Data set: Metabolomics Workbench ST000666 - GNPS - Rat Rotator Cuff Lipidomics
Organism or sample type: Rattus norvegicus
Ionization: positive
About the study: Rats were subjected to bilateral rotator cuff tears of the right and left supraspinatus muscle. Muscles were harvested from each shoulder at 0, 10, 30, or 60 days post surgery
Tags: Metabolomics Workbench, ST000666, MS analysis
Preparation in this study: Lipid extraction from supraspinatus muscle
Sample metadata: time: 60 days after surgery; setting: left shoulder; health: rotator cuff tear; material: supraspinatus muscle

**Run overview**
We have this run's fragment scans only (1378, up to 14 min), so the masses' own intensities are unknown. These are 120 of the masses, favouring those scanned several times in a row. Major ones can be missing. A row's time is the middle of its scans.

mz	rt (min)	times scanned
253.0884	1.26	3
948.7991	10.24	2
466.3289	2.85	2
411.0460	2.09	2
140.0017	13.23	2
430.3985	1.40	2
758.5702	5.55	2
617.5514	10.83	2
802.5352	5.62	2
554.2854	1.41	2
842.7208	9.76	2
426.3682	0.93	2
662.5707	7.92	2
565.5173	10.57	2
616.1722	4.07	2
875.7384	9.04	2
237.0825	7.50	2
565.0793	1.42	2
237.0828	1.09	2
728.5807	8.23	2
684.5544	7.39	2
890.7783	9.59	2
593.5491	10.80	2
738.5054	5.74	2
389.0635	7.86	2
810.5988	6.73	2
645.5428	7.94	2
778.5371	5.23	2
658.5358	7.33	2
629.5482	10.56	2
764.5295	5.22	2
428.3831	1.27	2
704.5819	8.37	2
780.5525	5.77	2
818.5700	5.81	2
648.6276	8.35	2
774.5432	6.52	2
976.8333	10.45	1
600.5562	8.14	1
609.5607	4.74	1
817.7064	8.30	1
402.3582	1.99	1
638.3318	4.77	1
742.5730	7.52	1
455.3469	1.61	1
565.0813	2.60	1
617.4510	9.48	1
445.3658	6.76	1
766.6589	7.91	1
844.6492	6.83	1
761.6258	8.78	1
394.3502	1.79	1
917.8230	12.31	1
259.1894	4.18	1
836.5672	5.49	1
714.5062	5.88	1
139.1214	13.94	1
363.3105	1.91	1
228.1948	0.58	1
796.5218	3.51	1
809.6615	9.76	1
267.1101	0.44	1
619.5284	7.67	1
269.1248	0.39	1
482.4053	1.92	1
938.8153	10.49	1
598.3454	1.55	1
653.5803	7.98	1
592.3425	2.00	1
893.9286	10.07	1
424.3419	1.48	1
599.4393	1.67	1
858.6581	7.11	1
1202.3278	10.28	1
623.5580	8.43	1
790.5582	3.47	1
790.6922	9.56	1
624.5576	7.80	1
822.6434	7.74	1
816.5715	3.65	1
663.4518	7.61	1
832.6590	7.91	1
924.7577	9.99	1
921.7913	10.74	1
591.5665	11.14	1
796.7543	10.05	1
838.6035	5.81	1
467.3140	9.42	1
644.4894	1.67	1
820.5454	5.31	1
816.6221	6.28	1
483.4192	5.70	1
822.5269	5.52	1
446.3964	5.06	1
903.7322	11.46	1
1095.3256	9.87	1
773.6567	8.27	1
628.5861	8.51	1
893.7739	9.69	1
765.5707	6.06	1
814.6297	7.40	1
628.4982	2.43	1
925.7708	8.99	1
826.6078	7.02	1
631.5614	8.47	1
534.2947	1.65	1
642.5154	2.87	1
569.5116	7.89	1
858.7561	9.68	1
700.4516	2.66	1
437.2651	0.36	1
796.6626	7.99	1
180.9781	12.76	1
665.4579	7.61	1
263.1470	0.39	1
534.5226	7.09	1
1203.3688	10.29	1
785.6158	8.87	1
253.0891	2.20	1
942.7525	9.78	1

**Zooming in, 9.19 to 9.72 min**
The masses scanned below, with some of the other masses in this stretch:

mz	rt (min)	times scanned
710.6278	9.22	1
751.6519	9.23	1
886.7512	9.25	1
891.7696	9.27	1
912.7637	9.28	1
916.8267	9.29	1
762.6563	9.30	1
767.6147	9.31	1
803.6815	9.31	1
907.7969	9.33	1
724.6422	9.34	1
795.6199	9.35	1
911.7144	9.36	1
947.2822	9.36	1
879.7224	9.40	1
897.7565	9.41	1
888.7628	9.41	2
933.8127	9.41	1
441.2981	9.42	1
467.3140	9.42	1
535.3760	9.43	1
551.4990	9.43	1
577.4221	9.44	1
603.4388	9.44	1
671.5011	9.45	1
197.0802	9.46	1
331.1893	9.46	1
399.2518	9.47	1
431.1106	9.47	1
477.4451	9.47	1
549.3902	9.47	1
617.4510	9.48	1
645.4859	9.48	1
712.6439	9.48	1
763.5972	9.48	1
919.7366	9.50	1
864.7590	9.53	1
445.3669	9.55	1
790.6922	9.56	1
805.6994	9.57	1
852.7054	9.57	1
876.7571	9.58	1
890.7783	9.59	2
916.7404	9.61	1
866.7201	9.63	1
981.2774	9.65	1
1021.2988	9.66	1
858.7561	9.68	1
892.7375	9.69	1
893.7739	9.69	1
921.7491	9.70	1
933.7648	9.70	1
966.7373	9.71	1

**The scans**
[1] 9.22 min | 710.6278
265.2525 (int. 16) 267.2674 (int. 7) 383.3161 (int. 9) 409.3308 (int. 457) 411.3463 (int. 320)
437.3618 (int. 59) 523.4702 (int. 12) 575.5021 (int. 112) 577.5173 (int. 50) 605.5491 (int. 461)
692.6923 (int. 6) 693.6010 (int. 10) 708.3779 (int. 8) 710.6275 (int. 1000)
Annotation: [M+NH4]+ of TG 40:1, C43H80O6 (rule-based lipid annotation). Sum composition; the individual chains are not resolved.
Fragment ions:
- 710.6275 = C43H84NO6+ (precursor)
- 605.5491 = C39H73O4+ (C4H11NO2 lost)
- 577.5173 = C37H69O4+ (C6H15NO2 lost)
- 437.3618 = C27H49O4+
- 411.3463 = C25H47O4+
- 409.3308 = C25H45O4+

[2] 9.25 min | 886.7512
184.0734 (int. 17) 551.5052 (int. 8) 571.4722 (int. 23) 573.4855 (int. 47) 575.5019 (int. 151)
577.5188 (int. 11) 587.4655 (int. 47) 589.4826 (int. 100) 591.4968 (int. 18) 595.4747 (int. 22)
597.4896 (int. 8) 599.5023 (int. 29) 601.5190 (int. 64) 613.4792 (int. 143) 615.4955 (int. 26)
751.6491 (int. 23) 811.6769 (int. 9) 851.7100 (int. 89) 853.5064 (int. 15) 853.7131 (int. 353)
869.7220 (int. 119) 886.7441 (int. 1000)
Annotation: Tentative composition C55H100NO7+. Class: Glycerolipids.
Fragment ions:
- 886.7441 = C55H100NO7+ (precursor)
- 869.7220 = C55H97O7+ (NH3 lost)
- 853.7131 = C54H95NO6+•
- 851.7100 = C55H95O6+ (H2O + NH3 lost)
- 615.4955 = C39H67O5+
- 613.4792 = C39H65O5+
- 601.5190 = C39H69O4+
- 599.5023 = C39H67O4+
- 591.4968 = C37H67O5+
- 589.4826 = C37H65O5+
- 587.4655 = C37H63O5+
- 575.5019 = C37H67O4+
- 573.4855 = C37H65O4+
- 571.4722 = C37H63O4+

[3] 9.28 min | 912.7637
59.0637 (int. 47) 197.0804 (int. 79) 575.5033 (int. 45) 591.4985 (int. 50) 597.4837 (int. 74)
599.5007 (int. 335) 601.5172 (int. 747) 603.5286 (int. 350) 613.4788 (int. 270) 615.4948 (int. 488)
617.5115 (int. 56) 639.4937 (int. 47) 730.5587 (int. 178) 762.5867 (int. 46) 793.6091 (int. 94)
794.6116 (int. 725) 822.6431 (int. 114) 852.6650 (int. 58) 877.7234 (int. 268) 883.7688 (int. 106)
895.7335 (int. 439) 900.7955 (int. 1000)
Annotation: The ion is C57H102NO7+. Class: Glycerolipids. This scan alone may not settle the call.
Fragment ions:
- 895.7335 = C57H99O7+ (NH3 lost)
- 883.7688 = C56H101NO6+•
- 877.7234 = C57H97O6+ (H2O + NH3 lost)
- 730.5587 = C44H76NO7+ (C13H26 lost)
- 617.5115 = C39H69O5+
- 615.4948 = C39H67O5+
- 601.5172 = C39H69O4+
- 599.5007 = C39H67O4+
- 591.4985 = C37H67O5+
- 575.5033 = C37H67O4+
- 197.0804 = C10H13O4+

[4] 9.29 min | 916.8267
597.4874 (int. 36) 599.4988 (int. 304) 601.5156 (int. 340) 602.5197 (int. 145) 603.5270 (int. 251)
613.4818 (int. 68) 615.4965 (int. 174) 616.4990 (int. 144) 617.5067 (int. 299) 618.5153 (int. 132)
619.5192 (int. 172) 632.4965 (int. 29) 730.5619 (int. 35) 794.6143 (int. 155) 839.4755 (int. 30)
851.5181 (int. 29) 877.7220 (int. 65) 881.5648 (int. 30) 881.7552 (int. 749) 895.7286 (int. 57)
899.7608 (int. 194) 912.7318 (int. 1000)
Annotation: Tentative composition C58H110NO6+.

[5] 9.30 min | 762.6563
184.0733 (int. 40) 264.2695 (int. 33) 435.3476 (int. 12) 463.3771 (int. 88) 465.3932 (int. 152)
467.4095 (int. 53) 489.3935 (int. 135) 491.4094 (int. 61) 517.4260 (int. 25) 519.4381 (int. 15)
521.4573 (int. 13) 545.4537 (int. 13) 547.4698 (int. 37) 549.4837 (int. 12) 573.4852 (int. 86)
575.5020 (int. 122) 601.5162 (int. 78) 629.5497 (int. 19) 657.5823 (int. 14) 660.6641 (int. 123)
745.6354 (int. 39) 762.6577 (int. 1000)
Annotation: The ion is C47H88NO6+. Class: Glycerolipids.
Fragment ions:
- 762.6577 = C47H88NO6+ (precursor)
- 745.6354 = C47H85O6+ (NH3 lost)
- 660.6641 = C44H86NO2+ (C3H2O4 lost)
- 657.5823 = C43H77O4+ (C4H11NO2 lost)
- 629.5497 = C41H73O4+ (C6H15NO2 lost)
- 601.5162 = C39H69O4+ (C8H19NO2 lost)
- 575.5020 = C37H67O4+ (C10H21NO2 lost)
- 573.4852 = C37H65O4+ (C10H23NO2 lost)
- 547.4698 = C35H63O4+
- 545.4537 = C35H61O4+
- 521.4573 = C33H61O4+
- 519.4381 = C33H59O4+
- 517.4260 = C33H57O4+
- 491.4094 = C31H55O4+
- 489.3935 = C31H53O4+
- 467.4095 = C29H55O4+
- 465.3932 = C29H53O4+
- 463.3771 = C29H51O4+
- 435.3476 = C27H47O4+
- 264.2695 = C18H34N+

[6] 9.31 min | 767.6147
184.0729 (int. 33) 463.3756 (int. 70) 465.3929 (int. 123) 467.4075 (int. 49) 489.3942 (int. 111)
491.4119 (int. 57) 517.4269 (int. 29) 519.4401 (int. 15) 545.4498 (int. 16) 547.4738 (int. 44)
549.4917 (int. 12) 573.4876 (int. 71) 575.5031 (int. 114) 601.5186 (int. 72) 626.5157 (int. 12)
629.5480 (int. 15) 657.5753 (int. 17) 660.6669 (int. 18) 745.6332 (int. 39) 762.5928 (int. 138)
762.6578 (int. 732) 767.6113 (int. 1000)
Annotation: Tentative composition C47H84NaO6+.

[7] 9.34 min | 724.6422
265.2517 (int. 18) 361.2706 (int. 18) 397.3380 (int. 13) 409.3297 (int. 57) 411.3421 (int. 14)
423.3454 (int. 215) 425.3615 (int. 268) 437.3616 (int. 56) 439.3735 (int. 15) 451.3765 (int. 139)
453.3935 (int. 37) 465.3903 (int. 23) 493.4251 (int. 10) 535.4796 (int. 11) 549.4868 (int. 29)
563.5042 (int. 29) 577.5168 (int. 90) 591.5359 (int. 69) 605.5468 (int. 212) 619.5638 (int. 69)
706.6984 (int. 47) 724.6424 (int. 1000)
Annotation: triacylglycerol; TG 41:1; C44H82O6; [M+NH4]+.
Fragment ions:
- 724.6424 = C44H86NO6+ (precursor)
- 619.5638 = C40H75O4+ (C4H11NO2 lost)
- 605.5468 = C39H73O4+ (C5H13NO2 lost)
- 591.5359 = C38H71O4+ (C6H15NO2 lost)
- 577.5168 = C37H69O4+ (C7H17NO2 lost)
- 563.5042 = C36H67O4+ (C8H19NO2 lost)
- 549.4868 = C35H65O4+ (C9H21NO2 lost)
- 453.3935 = C28H53O4+
- 451.3765 = C28H51O4+
- 437.3616 = C27H49O4+
- 425.3615 = C26H49O4+
- 423.3454 = C26H47O4+
- 409.3297 = C25H45O4+
- 265.2517 = C18H33O+

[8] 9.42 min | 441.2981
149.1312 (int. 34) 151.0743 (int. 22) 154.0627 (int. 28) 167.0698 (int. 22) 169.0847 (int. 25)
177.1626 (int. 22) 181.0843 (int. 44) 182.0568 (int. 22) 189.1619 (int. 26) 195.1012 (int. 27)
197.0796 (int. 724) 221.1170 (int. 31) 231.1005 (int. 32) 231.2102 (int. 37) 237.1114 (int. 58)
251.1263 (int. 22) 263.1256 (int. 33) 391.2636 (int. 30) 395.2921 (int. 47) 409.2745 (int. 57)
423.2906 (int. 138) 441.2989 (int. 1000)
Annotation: Tentative composition C28H41O4+.

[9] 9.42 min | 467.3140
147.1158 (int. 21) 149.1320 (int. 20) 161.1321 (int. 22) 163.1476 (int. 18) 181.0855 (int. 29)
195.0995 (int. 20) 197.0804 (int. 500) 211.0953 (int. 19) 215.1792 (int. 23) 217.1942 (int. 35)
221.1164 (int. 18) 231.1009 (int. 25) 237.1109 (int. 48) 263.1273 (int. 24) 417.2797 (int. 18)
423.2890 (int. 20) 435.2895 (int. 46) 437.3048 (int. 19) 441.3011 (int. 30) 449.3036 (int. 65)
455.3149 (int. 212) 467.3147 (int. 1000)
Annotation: Formula only (level 4): ion C30H43O4+; adduct uncertain.
Fragment ions:
- 467.3147 = C30H43O4+ (precursor)
- 449.3036 = C30H41O3+ (H2O lost)
- 441.3011 = C28H41O4+ (C2H2 lost)
- 435.2895 = C29H39O3+ (CH4O lost)
- 423.2890 = C28H39O3+ (C2H4O lost)
- 263.1273 = C15H19O4+
- 237.1109 = C13H17O4+
- 231.1009 = C14H15O3+
- 217.1942 = C16H25+
- 215.1792 = C16H23+
- 197.0804 = C10H13O4+
- 181.0855 = C10H13O3+
- 161.1321 = C12H17+

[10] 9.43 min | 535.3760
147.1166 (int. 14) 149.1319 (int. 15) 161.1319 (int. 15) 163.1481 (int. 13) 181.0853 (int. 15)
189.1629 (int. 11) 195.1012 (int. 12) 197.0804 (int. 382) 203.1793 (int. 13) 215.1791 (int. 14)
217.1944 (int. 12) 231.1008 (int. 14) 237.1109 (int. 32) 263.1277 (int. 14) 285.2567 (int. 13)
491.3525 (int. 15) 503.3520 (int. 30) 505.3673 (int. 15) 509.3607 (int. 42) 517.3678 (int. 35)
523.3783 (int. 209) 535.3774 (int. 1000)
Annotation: Candidate ion formulas, none certain: C35H51O4+, score 0.82. Assuming C35H51O4+: fragments: 517.3678 C35H49O3+, 509.3607 C33H49O4+, 503.3520 C34H47O3+, 237.1109 C13H17O4+, 197.0804 C10H13O4+. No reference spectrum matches.

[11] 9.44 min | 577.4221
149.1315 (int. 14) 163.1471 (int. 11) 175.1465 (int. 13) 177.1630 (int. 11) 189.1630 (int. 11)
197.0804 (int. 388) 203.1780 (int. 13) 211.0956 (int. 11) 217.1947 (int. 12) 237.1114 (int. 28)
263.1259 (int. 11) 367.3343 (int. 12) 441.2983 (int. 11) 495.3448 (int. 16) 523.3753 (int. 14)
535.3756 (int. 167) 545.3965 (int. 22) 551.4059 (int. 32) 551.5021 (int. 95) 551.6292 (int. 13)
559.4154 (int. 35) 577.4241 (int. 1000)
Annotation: Losses from the precursor: C3H6 to 535.3756. Candidate ion formulas, none certain: C36H58NaO4+, score 0.11. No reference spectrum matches.

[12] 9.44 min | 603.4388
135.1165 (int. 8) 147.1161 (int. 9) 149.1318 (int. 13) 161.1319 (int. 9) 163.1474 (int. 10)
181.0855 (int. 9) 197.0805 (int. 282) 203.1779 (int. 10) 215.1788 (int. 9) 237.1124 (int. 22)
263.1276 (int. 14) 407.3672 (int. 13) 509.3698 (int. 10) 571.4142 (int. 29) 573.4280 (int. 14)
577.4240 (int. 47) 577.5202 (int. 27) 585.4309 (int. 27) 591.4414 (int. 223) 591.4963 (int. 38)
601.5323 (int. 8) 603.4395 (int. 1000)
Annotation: Losses from the precursor: CH4O to 571.4142. Candidate ion formulas, none certain: C40H59O4+, score 0.69. Top candidate: [M+H]+ of C40H58O4. Assuming C40H59O4+: peaks explained: 585.4309 C40H57O3+, 577.4240 C38H57O4+, 573.4280 C39H57O3+, 571.4142 C39H55O3+, 407.3672 C30H47+, 263.1276 C15H19O4+, 237.1124 C13H17O4+, 197.0805 C10H13O4+, 149.1318 C11H17+. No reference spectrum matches.

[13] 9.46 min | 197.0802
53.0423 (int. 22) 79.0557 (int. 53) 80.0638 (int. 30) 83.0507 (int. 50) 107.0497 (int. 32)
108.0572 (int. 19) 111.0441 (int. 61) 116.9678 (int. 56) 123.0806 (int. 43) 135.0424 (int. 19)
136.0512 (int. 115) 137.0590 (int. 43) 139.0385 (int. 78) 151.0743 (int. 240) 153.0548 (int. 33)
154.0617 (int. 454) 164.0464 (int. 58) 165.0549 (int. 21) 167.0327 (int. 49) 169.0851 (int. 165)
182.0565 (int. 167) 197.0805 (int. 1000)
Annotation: C10H13O4+; most likely C10H12O4 as [M+H]+. No structure assigned.
Fragment ions:
- 197.0805 = C10H13O4+ (precursor)
- 182.0565 = C9H10O4+•
- 169.0851 = C9H13O3+ (CO lost)
- 165.0549 = C9H9O3+ (CH4O lost)
- 164.0464 = C9H8O3+•
- 154.0617 = C8H10O3+•
- 153.0548 = C8H9O3+ (C2H4O lost)
- 139.0385 = C7H7O3+ (C3H6O lost)
- 137.0590 = C8H9O2+ (C2H4O2 lost)
- 136.0512 = C8H8O2+•
- 123.0806 = C8H11O+ (C2H2O3 lost)
- 111.0441 = C6H7O2+ (C4H6O2 lost)
- 107.0497 = C7H7O+ (C3H6O3 lost)
Possible structures for C10H12O4 [M+H]+ (probability):
- 2,6-dimethoxy-3,5-dimethylcyclohexa-2,5-diene-1,4-dione, COC1=C(C)C(=O)C(C)=C(OC)C1=O: 0.07
- Aurantiogliocladin, COC1=C(OC)C(=O)C(C)=C(C)C1=O: 0.05
- 4,5-dimethoxy-3,6-dimethylcyclohexa-3,5-diene-1,2-dione, COC1=C(C)C(=O)C(=O)C(C)=C1OC: 0.04
- none of these: 0.84

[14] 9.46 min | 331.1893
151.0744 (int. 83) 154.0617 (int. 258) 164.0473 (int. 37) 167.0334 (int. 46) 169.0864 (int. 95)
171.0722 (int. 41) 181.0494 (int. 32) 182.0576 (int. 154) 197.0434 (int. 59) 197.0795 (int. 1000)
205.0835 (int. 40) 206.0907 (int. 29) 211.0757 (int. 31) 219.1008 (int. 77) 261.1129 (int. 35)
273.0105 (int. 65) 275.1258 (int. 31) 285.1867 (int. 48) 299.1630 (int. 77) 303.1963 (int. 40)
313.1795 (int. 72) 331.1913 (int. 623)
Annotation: C20H27O4+; most likely C20H26O4 as [M+H]+. No structure assigned.

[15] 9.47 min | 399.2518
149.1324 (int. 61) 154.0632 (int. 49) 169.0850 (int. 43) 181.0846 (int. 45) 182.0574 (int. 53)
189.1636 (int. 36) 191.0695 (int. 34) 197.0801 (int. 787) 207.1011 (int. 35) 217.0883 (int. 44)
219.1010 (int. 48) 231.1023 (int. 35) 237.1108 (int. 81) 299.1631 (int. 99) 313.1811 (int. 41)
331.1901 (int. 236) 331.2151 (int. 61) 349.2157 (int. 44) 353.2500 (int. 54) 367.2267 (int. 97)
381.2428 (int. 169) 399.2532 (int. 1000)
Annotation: The ion is C25H35O4+.
Fragment ions:
- 399.2532 = C25H35O4+ (precursor)
- 381.2428 = C25H33O3+ (H2O lost)
- 367.2267 = C24H31O3+ (CH4O lost)
- 353.2500 = C24H33O2+ (CH2O2 lost)
- 349.2157 = C24H29O2+
- 331.1901 = C20H27O4+ (C5H8 lost)
- 313.1811 = C20H25O3+ (C5H10O lost)
- 299.1631 = C19H23O3+ (C6H12O lost)
- 237.1108 = C13H17O4+ (C12H18 lost)
- 231.1023 = C14H15O3+ (C11H20O lost)
- 219.1010 = C13H15O3+ (C12H20O lost)
- 207.1011 = C12H15O3+ (C13H20O lost)
- 197.0801 = C10H13O4+
- 191.0695 = C11H11O3+
- 189.1636 = C14H21+
- 169.0850 = C9H13O3+
- 149.1324 = C11H17+

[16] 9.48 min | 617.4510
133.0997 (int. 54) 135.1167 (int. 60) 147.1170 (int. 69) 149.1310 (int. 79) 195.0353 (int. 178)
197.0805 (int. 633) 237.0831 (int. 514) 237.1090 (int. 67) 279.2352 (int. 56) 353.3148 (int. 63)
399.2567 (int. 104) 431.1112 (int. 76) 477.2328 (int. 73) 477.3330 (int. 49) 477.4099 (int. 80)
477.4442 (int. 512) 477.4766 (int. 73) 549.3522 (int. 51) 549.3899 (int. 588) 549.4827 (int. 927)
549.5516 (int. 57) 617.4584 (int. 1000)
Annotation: Losses from the precursor: C5H8 to 549.3899. Fragments with one fitting formula: 147.1170 C11H15+, 135.1167 C10H15+. No confident formula. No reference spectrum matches.

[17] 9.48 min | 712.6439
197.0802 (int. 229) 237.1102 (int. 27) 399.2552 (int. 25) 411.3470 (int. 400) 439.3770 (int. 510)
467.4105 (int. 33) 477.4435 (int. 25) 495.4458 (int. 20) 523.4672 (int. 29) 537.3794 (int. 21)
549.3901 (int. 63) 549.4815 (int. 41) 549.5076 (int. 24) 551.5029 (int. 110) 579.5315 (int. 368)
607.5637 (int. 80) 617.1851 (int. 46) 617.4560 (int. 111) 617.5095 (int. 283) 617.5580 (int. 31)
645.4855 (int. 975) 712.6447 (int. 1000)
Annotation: Lipid: TG 40:0 (C43H82O6, [M+NH4]+). Sum composition; the individual chains are not resolved.
Fragment ions:
- 712.6447 = C43H86NO6+ (precursor)
- 607.5637 = C39H75O4+ (C4H11NO2 lost)
- 579.5315 = C37H71O4+ (C6H15NO2 lost)
- 551.5029 = C35H67O4+ (C8H19NO2 lost)
- 439.3770 = C27H51O4+
- 411.3470 = C25H47O4+
- 197.0802 = C10H13O4+

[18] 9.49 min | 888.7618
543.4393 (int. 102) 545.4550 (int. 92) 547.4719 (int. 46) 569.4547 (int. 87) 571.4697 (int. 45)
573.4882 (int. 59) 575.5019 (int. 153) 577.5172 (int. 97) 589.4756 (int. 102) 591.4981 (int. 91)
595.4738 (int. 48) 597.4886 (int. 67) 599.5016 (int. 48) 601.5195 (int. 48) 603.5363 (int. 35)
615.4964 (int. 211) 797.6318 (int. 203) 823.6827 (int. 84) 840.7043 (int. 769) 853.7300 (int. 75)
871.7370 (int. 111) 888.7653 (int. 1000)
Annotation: Tentative composition C55H102NO7+.
Fragment ions:
- 888.7653 = C55H102NO7+ (precursor)
- 871.7370 = C55H99O7+ (NH3 lost)
- 853.7300 = C55H97O6+ (H2O + NH3 lost)
- 840.7043 = C53H94NO6+
- 615.4964 = C39H67O5+
- 603.5363 = C39H71O4+
- 601.5195 = C39H69O4+
- 599.5016 = C39H67O4+
- 591.4981 = C37H67O5+
- 577.5172 = C37H69O4+
- 575.5019 = C37H67O4+
- 573.4882 = C37H65O4+
- 571.4697 = C37H63O4+
- 547.4719 = C35H63O4+
- 545.4550 = C35H61O4+
- 543.4393 = C35H59O4+

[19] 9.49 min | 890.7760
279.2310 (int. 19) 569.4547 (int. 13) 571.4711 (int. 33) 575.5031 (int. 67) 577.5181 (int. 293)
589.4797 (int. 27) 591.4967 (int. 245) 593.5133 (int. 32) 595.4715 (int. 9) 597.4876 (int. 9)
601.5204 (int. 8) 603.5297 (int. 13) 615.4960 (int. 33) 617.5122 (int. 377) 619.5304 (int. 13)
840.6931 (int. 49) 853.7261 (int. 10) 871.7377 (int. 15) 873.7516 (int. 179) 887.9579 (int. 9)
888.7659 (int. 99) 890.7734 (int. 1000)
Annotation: Level 4: C55H104NO7+.
Fragment ions:
- 890.7734 = C55H104NO7+ (precursor)
- 873.7516 = C55H101O7+ (NH3 lost)
- 617.5122 = C39H69O5+
- 593.5133 = C37H69O5+
- 591.4967 = C37H67O5+
- 589.4797 = C37H65O5+
- 577.5181 = C37H69O4+
- 575.5031 = C37H67O4+
- 279.2310 = C18H31O2+

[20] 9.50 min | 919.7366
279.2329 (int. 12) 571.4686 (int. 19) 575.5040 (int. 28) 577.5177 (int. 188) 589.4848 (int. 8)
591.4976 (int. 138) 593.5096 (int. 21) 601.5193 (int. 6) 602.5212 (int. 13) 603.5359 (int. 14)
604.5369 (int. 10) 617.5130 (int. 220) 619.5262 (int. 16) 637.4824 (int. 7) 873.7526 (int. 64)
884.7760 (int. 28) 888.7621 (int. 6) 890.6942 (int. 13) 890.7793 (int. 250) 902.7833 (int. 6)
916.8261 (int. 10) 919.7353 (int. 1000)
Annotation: Tentative composition C57H100NaO7+. This ion alone may not settle the call.
Fragment ions:
- 919.7353 = C57H100NaO7+ (precursor)
- 593.5096 = C35H70NaO5+
- 571.4686 = C35H64NaO4+
- 279.2329 = C18H31O2+

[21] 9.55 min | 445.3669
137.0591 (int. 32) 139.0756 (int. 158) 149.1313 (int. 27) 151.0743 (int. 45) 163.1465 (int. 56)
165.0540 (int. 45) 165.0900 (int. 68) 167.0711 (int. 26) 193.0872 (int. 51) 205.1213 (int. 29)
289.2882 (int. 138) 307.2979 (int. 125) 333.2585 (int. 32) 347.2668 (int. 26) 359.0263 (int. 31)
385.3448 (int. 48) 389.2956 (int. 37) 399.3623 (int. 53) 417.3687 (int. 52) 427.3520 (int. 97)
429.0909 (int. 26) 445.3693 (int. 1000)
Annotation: The ion is C29H49O3+.
Fragment ions:
- 445.3693 = C29H49O3+ (precursor)
- 399.3623 = C28H47O+ (CH2O2 lost)
- 385.3448 = C27H45O+ (C2H4O2 lost)
- 307.2979 = C21H39O+ (C8H10O2 lost)
- 289.2882 = C21H37+ (C8H12O3 lost)
- 205.1213 = C13H17O2+
- 193.0872 = C11H13O3+
- 167.0711 = C9H11O3+
- 165.0540 = C9H9O3+
- 139.0756 = C8H11O2+
- 137.0591 = C8H9O2+

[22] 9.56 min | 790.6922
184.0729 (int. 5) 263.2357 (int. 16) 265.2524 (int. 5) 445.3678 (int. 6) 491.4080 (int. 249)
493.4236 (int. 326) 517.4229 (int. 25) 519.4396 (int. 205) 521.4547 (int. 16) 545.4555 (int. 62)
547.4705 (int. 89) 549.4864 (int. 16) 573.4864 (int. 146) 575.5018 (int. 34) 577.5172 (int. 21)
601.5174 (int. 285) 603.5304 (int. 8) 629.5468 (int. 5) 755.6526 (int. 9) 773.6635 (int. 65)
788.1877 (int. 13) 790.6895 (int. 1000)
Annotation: triacylglycerol; TG 46:3; C49H88O6; [M+NH4]+.
Fragment ions:
- 790.6895 = C49H92NO6+ (precursor)
- 773.6635 = C49H89O6+ (NH3 lost)
- 601.5174 = C39H69O4+ (C10H23NO2 lost)
- 577.5172 = C37H69O4+
- 575.5018 = C37H67O4+
- 573.4864 = C37H65O4+
- 549.4864 = C35H65O4+
- 547.4705 = C35H63O4+
- 545.4555 = C35H61O4+
- 521.4547 = C33H61O4+
- 519.4396 = C33H59O4+
- 517.4229 = C33H57O4+
- 493.4236 = C31H57O4+
- 491.4080 = C31H55O4+
- 263.2357 = C18H31O+

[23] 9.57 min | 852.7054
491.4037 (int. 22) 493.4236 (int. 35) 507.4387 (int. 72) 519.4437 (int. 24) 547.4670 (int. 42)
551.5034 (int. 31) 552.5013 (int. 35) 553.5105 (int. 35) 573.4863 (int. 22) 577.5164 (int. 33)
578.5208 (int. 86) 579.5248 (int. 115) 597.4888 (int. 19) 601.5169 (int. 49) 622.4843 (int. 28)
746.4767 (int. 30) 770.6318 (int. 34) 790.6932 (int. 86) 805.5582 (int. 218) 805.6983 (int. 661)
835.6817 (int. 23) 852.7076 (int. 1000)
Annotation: Tentative composition C54H94NO6+. Class: Glycerolipids.
Fragment ions:
- 852.7076 = C54H94NO6+ (precursor)
- 805.6983 = C53H91NO4+•
- 770.6318 = C48H84NO6+ (C6H10 lost)
- 622.4843 = C40H64NO4+
- 601.5169 = C39H69O4+
- 577.5164 = C37H69O4+
- 552.5013 = C34H66NO4+
- 551.5034 = C35H67O4+
- 507.4387 = C32H59O4+
- 493.4236 = C31H57O4+

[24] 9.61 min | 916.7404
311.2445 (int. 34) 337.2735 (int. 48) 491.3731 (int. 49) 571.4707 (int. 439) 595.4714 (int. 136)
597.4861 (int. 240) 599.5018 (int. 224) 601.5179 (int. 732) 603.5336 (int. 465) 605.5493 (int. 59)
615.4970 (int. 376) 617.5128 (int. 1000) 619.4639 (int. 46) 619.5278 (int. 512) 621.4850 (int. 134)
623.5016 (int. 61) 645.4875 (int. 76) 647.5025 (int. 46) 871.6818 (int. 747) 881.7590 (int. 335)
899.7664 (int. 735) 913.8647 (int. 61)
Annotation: Tentative composition C59H98NO6+.
Fragment ions:
- 871.6818 = C57H91O6+ (C2H7N lost)
- 647.5025 = C43H67O4+
- 645.4875 = C43H65O4+
- 623.5016 = C41H67O4+
- 621.4850 = C41H65O4+
- 619.5278 = C39H71O5+
- 617.5128 = C39H69O5+
- 615.4970 = C39H67O5+
- 605.5493 = C39H73O4+
- 603.5336 = C39H71O4+
- 601.5179 = C39H69O4+
- 599.5018 = C39H67O4+
- 597.4861 = C39H65O4+
- 595.4714 = C39H63O4+
- 571.4707 = C37H63O4+
- 491.3731 = C30H51O5+
- 337.2735 = C21H37O3+

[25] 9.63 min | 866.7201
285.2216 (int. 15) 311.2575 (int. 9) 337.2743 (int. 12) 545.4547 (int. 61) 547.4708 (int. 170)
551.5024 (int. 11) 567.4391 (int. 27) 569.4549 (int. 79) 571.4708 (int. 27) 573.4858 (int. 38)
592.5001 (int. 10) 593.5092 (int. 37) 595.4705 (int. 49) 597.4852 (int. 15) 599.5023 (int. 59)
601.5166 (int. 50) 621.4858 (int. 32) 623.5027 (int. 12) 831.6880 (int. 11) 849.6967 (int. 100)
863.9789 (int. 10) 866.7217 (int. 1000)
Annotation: Lipid: TG 52:7 (C55H92O6, [M+NH4]+).
Fragment ions:
- 866.7217 = C55H96NO6+ (precursor)
- 849.6967 = C55H93O6+ (NH3 lost)
- 831.6880 = C55H91O5+ (H2O + NH3 lost)
- 623.5027 = C41H67O4+
- 621.4858 = C41H65O4+
- 601.5166 = C39H69O4+
- 599.5023 = C39H67O4+
- 597.4852 = C39H65O4+
- 595.4705 = C39H63O4+
- 573.4858 = C37H65O4+
- 571.4708 = C37H63O4+
- 569.4549 = C37H61O4+
- 567.4391 = C37H59O4+
- 551.5024 = C35H67O4+
- 547.4708 = C35H63O4+
- 545.4547 = C35H61O4+
- 337.2743 = C21H37O3+
- 311.2575 = C19H35O3+
- 285.2216 = C20H29O+

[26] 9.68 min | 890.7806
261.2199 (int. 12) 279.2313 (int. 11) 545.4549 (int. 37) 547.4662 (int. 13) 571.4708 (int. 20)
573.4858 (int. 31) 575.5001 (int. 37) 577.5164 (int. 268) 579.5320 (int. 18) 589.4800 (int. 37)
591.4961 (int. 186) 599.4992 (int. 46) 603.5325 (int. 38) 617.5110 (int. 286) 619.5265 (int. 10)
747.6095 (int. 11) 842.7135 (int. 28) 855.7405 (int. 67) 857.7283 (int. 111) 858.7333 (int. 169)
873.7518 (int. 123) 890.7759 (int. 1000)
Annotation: Tentative composition C55H104NO7+.
Fragment ions:
- 890.7759 = C55H104NO7+ (precursor)
- 873.7518 = C55H101O7+ (NH3 lost)
- 858.7333 = C54H98O7+•
- 855.7405 = C55H99O6+ (H2O + NH3 lost)
- 617.5110 = C39H69O5+
- 603.5325 = C39H71O4+
- 591.4961 = C37H67O5+
- 589.4800 = C37H65O5+
- 579.5320 = C37H71O4+
- 577.5164 = C37H69O4+
- 575.5001 = C37H67O4+
- 573.4858 = C37H65O4+
- 545.4549 = C35H61O4+
- 261.2199 = C18H29O+

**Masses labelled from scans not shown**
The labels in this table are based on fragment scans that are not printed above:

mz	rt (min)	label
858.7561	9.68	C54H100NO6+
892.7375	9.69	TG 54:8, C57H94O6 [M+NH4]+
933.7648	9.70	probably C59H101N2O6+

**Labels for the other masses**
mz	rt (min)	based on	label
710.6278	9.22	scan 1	TG 40:1, C43H80O6 [M+NH4]+
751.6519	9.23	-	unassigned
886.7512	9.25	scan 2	tentatively C55H100NO7+
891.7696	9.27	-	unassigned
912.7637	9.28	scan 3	probably C57H102NO7+
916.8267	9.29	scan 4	tentatively C58H110NO6+
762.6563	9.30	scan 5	C47H88NO6+
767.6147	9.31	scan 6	tentatively C47H84NaO6+
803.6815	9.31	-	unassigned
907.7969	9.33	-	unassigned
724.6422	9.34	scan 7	TG 41:1, C44H82O6 [M+NH4]+
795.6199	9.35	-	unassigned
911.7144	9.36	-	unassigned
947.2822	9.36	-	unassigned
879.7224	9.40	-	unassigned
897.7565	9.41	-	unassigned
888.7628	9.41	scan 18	tentatively C55H102NO7+
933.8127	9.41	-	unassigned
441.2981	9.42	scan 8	tentatively C28H41O4+
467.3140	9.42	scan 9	C30H43O4+
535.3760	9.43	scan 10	unassigned
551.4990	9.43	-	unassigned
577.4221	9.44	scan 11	unassigned
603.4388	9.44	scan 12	unassigned
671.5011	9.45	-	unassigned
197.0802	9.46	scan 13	probably C10H12O4 [M+H]+
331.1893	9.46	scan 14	probably C20H26O4 [M+H]+
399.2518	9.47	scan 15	C25H35O4+
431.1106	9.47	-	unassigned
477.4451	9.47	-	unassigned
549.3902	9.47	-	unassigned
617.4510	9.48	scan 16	unassigned
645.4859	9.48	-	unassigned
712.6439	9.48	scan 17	TG 40:0, C43H82O6 [M+NH4]+
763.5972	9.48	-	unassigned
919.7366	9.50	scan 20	tentatively C57H100NaO7+
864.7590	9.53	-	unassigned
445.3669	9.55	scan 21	C29H49O3+
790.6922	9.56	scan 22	TG 46:3, C49H88O6 [M+NH4]+
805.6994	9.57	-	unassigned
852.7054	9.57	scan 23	tentatively C54H94NO6+
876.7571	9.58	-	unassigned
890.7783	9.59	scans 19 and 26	C55H104NO7+
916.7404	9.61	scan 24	tentatively C59H98NO6+
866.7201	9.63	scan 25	TG 52:7, C55H92O6 [M+NH4]+
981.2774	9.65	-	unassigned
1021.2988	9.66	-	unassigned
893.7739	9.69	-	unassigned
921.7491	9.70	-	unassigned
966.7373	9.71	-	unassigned